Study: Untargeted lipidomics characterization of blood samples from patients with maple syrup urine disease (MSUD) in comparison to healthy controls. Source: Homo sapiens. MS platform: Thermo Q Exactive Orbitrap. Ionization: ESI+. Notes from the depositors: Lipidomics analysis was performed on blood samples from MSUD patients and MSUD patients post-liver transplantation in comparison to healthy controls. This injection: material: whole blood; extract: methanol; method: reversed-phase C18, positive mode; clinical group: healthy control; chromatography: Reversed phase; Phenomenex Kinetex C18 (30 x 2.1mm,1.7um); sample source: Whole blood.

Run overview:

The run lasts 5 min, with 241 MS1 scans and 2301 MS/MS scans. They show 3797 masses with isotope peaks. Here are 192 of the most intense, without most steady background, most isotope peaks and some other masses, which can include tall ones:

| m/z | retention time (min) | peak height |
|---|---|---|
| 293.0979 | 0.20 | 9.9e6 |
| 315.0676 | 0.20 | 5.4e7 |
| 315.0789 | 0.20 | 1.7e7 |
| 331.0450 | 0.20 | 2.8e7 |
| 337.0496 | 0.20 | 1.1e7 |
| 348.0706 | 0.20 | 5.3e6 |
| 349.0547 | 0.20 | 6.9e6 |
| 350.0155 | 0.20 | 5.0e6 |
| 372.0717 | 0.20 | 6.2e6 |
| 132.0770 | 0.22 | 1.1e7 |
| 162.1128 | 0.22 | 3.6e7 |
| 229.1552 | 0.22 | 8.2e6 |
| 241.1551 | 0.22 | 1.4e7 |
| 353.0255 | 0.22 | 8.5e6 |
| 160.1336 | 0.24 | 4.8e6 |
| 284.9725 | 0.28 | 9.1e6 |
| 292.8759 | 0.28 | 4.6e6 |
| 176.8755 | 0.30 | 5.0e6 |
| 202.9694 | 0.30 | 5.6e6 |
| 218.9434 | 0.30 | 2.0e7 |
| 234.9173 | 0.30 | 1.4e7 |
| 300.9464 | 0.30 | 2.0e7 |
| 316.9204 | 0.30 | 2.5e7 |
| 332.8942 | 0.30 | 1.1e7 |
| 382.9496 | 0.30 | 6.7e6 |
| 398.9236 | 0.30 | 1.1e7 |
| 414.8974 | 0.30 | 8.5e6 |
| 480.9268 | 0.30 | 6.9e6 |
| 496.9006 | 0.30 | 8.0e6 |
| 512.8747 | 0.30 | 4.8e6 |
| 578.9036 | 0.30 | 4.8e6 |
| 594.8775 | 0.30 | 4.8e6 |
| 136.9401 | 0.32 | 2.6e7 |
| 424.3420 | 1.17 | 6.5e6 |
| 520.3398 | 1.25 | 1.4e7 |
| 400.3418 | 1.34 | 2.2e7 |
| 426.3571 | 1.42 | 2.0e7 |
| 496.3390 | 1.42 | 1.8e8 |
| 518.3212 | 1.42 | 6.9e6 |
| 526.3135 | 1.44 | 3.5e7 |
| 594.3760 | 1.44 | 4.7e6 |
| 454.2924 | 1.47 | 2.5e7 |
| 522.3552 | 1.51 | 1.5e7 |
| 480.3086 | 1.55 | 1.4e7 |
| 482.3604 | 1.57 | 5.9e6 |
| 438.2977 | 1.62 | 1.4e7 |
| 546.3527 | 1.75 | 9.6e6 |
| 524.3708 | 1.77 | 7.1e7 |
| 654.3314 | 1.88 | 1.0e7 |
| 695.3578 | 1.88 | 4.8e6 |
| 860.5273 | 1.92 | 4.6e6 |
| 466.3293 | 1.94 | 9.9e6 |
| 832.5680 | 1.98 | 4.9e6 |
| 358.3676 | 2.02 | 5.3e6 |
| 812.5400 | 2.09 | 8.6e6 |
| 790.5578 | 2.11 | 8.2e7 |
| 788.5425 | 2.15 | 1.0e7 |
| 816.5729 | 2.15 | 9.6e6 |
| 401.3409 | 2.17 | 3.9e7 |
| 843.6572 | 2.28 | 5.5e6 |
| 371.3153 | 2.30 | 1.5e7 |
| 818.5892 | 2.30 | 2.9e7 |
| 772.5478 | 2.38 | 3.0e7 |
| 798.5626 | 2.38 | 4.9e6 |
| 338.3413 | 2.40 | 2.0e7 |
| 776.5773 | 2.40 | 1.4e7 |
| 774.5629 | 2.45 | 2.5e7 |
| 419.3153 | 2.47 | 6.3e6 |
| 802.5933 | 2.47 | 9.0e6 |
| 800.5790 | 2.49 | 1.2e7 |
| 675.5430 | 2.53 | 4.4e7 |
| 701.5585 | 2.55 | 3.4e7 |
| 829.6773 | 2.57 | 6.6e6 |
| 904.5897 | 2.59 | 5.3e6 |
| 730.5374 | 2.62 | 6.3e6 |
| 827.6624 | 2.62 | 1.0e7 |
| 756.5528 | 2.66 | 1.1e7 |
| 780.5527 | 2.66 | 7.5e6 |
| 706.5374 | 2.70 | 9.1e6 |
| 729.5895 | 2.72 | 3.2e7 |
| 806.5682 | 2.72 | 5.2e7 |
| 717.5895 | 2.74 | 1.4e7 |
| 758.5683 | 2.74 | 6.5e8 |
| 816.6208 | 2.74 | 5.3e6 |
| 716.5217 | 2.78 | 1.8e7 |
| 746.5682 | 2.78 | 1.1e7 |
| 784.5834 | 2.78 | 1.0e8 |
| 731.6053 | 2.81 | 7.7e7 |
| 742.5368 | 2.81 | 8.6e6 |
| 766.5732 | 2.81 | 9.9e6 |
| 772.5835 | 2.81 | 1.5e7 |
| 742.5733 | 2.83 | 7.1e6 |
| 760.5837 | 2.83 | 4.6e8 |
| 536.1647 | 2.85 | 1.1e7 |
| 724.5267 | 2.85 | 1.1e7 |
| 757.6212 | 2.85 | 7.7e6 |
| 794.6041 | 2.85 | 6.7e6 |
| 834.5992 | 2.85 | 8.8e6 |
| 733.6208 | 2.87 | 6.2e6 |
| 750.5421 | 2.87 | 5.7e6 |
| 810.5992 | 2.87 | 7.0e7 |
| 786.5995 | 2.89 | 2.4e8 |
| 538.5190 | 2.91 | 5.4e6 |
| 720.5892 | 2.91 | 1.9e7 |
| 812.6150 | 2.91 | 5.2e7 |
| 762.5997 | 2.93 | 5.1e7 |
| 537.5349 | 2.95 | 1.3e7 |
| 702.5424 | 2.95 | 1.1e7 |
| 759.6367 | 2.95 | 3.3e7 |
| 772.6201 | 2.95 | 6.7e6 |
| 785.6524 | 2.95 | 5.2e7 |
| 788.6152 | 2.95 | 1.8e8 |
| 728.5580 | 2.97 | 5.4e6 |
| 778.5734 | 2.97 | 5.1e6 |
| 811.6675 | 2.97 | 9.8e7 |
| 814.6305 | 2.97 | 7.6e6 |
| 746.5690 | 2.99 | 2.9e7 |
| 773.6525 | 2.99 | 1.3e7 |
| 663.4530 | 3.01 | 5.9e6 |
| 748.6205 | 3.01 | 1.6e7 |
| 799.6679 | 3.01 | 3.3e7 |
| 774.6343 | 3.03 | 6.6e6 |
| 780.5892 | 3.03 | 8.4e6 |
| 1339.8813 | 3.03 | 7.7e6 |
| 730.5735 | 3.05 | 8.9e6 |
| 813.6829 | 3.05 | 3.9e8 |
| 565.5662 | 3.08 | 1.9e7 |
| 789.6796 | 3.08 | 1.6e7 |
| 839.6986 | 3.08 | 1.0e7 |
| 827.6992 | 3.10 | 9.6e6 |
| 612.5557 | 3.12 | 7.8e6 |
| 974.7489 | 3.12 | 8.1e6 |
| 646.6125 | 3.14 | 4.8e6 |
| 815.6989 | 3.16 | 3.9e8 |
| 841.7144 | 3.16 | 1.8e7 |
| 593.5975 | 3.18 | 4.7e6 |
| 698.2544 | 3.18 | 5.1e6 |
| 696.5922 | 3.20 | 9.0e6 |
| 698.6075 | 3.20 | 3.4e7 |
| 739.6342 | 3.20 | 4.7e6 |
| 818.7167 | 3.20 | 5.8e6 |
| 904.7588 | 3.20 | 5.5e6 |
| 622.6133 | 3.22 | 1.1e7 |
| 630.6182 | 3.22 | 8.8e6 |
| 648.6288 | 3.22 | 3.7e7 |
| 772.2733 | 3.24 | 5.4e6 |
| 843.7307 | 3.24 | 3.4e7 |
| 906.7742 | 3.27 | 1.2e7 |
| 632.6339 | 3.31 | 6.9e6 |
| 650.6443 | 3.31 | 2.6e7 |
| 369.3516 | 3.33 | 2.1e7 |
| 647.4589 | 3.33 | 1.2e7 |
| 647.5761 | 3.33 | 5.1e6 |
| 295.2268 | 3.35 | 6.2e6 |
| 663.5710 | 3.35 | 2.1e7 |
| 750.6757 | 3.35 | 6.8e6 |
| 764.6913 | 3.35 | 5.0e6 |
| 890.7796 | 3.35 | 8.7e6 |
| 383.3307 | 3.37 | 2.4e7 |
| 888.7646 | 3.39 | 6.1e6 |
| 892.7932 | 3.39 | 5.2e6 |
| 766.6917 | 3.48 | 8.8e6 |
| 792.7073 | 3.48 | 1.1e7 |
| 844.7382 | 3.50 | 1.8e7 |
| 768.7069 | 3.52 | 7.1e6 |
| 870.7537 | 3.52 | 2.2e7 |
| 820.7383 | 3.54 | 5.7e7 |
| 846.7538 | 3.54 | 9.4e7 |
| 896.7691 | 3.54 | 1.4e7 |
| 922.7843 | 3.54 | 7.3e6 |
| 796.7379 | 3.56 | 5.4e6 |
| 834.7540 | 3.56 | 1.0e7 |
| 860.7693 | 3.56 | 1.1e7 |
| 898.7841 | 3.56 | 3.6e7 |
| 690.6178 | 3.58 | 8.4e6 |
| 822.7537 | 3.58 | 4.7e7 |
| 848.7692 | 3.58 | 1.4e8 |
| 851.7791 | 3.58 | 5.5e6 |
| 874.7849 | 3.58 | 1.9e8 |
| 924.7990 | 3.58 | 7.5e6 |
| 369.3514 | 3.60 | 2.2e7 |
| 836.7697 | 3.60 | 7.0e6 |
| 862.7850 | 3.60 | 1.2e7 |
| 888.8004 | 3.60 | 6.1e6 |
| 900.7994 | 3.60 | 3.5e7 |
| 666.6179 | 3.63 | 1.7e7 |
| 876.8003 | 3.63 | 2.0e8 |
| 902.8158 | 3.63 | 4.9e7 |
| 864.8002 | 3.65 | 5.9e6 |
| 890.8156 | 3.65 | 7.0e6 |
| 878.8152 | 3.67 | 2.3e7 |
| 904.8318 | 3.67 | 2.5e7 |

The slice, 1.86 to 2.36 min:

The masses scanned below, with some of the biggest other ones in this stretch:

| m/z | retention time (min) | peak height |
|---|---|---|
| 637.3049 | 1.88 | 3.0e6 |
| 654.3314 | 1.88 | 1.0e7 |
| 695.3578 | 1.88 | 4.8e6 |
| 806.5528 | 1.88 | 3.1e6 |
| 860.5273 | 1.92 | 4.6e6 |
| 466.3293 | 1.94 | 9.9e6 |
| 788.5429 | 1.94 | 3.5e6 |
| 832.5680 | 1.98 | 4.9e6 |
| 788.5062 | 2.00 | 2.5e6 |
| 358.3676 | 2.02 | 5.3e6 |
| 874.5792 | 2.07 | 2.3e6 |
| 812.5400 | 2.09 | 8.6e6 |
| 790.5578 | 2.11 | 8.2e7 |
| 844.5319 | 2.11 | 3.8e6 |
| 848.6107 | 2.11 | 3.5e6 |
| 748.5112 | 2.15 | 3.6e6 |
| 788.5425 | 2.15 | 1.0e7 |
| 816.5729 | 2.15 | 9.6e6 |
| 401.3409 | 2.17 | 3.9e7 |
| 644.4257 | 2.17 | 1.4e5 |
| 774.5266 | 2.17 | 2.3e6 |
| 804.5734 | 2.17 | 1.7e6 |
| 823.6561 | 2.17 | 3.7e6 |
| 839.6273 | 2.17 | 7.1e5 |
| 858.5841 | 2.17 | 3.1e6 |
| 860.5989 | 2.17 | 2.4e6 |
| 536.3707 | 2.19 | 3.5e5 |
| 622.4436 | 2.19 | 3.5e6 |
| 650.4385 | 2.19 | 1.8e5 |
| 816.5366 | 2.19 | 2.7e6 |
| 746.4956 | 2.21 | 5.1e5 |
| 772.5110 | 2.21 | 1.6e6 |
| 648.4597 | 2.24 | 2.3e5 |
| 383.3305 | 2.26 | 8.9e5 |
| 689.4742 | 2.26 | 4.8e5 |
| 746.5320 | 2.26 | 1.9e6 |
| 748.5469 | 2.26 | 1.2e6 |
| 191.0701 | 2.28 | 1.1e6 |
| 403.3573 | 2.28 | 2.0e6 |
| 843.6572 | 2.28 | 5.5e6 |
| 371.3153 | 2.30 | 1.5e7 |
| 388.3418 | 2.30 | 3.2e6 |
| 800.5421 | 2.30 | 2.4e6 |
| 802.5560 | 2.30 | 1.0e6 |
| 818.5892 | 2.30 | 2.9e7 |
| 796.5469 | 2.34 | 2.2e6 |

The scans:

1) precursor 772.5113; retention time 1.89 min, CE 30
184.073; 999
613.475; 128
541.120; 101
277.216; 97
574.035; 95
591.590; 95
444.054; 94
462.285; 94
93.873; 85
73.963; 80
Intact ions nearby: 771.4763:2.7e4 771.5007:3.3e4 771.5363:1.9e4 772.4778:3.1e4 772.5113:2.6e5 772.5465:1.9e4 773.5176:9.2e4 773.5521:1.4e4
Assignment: Ion formula probably C41H75NO10P+. Confidence 0.72.

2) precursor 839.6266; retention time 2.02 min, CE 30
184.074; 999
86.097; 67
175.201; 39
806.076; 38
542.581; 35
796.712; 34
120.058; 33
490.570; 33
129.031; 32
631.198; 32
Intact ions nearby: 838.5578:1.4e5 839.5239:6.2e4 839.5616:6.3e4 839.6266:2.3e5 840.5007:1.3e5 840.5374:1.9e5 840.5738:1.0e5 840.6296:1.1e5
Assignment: Likely formula C47H84NO8P ([M+NH4]+, ion C47H88N2O8P+). Confidence 0.80. Likely class: Glycerophospholipids.

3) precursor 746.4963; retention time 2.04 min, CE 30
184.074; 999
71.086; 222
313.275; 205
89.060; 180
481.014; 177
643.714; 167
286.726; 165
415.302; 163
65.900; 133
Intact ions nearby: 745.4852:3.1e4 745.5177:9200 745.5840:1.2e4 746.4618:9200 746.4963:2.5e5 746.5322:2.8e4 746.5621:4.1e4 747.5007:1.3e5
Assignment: Likely formula C39H72NO10P ([M+H]+, ion C39H73NO10P+). Confidence 0.80.

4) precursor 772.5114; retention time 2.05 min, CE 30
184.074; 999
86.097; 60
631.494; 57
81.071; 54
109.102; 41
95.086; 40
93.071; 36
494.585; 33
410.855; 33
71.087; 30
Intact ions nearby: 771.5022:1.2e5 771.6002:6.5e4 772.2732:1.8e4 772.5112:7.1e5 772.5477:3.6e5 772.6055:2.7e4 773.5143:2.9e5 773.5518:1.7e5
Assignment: Ion formula probably C41H75NO10P+. Confidence 0.56.

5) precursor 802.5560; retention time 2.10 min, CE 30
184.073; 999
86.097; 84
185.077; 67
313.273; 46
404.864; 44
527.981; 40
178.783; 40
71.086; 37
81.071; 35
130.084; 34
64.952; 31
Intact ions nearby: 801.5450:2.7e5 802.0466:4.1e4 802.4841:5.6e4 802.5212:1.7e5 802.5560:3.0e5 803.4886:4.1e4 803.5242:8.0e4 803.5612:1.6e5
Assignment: Ion formula probably C43H81NO10P+. The spectrum may be mixed.

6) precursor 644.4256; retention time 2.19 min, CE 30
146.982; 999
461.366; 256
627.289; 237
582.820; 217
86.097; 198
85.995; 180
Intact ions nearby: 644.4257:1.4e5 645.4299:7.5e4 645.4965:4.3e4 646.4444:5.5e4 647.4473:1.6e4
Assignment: Fragments: 461.366 C29H49O4+, 146.982 C2H5NaO4P+, 86.097 C5H12N+. Likely the lipid PC 24:0 (C32H64NO8P, [M+Na]+). Confidence 0.72.

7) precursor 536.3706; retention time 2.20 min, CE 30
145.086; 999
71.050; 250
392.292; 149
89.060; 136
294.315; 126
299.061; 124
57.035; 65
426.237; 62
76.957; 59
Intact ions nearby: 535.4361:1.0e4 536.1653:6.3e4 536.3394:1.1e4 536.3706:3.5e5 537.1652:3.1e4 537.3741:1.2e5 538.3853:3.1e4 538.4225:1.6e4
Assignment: Fragment formulas: 145.086 C7H13O3+, 71.050 C4H7O+, 57.035 C3H5O+. The ion is C27H55NO7P+. Confidence 0.98.

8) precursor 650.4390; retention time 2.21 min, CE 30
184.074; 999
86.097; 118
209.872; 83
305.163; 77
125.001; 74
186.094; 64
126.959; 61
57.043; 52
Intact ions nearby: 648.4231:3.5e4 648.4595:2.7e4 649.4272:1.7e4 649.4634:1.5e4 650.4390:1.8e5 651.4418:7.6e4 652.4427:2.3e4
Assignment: [M]+ of PC 25:1;O, C33H65NO9P. Confidence 0.95.

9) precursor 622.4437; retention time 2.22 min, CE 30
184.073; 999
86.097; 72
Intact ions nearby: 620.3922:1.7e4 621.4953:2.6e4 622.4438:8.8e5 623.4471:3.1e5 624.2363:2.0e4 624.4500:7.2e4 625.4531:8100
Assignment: Elutes with scan 6, and the two masses fit one molecule, C32H64NO8P, as [M+Na]+ there and [M+H]+ here. Fragments are those of a phosphatidylcholine. Mass fits PC 24:0, C32H64NO8P, as [M+H]+.

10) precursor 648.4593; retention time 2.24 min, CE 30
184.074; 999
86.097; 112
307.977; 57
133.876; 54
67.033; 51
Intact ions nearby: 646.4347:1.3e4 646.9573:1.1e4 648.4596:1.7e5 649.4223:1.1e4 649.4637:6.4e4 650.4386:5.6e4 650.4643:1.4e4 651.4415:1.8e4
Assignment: Assigned ions: 184.074 C5H15NO4P+, 86.097 C5H12N+. Lipid: PC 26:1 (C34H66NO8P, [M+H]+). Only the total of carbons and double bonds is known.

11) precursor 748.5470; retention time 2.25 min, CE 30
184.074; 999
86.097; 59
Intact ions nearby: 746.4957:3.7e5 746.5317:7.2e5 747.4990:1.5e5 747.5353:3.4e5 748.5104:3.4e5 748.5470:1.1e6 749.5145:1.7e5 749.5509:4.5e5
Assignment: Likely the lipid PC 32:1;O (C40H78NO9P, [M+H]+). Confidence 0.81.

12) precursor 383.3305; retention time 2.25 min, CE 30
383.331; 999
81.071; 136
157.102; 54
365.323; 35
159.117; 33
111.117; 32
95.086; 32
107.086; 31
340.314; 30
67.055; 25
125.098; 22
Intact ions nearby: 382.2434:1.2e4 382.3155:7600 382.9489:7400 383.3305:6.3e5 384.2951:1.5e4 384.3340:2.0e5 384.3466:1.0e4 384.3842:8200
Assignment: Assigned ions: 365.323 C27H41+, 159.117 C12H15+, 157.102 C12H13+, 111.117 C8H15+, 95.086 C7H11+, 81.071 C6H9+. The ion is C27H43O+. Confidence 0.99. Likely class: Steroids and steroid derivatives.

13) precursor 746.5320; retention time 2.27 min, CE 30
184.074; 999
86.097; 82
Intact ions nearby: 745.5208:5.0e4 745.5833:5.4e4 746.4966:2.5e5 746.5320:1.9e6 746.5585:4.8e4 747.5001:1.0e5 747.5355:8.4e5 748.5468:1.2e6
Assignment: [M+H]+ of PC 32:2;O, C40H76NO9P. Confidence 0.96.

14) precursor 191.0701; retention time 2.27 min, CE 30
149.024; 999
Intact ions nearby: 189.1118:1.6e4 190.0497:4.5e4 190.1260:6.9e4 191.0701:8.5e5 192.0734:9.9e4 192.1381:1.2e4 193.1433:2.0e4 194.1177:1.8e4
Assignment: The ion is C11H11O3+. Confidence 0.99.
Structure candidates for C11H12O4 [M+H-H2O]+, most likely first: 2-propoxycarbonylbenzoic acid, CCCOC(=O)c1ccccc1C(=O)O, p=40%; other, p=60%

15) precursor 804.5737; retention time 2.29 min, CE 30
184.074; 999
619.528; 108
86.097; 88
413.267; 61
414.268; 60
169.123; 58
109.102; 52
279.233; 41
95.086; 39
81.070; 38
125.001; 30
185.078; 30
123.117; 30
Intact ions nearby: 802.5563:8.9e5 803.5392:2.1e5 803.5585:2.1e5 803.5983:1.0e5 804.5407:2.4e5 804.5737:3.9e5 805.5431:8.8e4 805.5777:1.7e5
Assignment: Fragments: 184.074 C5H15NO4P+, 86.097 C5H12N+. Ion formula probably C43H83NO10P+. Confidence 0.63.

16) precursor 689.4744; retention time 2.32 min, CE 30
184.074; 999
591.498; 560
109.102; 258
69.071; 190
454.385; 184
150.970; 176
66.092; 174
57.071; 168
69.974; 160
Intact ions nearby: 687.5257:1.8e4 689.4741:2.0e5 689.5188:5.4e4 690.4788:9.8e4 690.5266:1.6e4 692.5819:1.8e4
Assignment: Small ions: 109.102 C8H13+, 69.071 C5H9+.

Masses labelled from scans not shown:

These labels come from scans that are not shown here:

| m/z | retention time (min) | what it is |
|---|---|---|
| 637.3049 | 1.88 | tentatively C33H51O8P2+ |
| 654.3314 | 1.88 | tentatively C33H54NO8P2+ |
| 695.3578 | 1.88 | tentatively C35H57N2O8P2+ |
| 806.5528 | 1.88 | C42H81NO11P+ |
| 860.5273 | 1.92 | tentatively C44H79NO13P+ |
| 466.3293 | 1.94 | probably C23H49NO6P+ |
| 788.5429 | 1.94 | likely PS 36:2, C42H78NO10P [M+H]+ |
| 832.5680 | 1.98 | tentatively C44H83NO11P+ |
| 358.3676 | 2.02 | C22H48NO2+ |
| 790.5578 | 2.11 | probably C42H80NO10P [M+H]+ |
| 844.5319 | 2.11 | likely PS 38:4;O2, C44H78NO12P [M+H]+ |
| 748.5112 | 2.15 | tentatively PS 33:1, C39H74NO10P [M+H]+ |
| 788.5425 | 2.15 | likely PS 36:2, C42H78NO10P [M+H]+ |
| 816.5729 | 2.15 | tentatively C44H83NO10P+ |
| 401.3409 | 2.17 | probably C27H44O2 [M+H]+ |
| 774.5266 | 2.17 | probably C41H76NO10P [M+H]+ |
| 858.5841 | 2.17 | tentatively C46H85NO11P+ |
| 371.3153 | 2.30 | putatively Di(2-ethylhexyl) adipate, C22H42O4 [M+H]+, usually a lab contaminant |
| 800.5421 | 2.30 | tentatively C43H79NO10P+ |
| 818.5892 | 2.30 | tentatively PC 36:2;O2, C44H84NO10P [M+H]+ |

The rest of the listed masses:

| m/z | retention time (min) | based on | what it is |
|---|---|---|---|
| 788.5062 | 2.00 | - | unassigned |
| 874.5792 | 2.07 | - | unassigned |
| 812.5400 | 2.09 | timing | probably [M+Na]+ of the molecule that gives 790.5578 (C42H80NO10P) |
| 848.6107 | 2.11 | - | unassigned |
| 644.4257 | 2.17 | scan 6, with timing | probably [M+Na]+ of the molecule that gives 622.4436 (PC 24:0) |
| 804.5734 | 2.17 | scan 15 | tentatively C43H83NO10P+ |
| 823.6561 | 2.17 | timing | probably [2M+Na]+ of the molecule that gives 401.3409 (C27H44O2) |
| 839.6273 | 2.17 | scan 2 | probably C47H84NO8P [M+NH4]+ |
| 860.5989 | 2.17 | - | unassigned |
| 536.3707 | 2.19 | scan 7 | C27H55NO7P+ |
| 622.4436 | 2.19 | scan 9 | PC 24:0, C32H64NO8P [M+H]+ |
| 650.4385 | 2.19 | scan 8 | PC 25:1;O, C33H65NO9P [M]+ |
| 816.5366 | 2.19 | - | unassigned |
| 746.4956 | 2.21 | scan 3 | probably C39H72NO10P [M+H]+ |
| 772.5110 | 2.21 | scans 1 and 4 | tentatively C41H75NO10P+ |
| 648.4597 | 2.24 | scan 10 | PC 26:1, C34H66NO8P [M+H]+ |
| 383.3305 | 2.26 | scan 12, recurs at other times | C27H43O+ (perhaps background, or a peak's tail) |
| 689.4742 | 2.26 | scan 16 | unassigned |
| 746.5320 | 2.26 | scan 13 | PC 32:2;O, C40H76NO9P [M+H]+ |
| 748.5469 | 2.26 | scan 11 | likely PC 32:1;O, C40H78NO9P [M+H]+ |
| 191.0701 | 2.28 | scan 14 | C11H11O3+ |
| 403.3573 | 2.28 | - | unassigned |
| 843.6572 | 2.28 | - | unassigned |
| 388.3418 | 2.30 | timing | probably [M+NH4]+ of the molecule that gives 371.3153 (putatively Di(2-ethylhexyl) adipate), usually a lab contaminant |
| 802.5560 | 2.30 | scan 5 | tentatively C43H81NO10P+ (the spectrum may be mixed) |
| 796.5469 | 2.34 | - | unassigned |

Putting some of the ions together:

- At 2.11 min, 2 masses probably come from one molecule, C42H80NO10P: 790.5578 [M+H]+ and 812.5400 [M+Na]+.
- At 2.17 min, 2 masses probably come from one molecule, C27H44O2: 401.3409 [M+H]+ and 823.6561 [2M+Na]+.
- At 2.19 min, 2 masses probably come from one molecule, PC 24:0 (C32H64NO8P): 622.4436 [M+H]+ and 644.4257 [M+Na]+.
- At 2.30 min, 2 masses probably come from one molecule, putatively Di(2-ethylhexyl) adipate (C22H42O4), usually a lab contaminant: 371.3153 [M+H]+ and 388.3418 [M+NH4]+.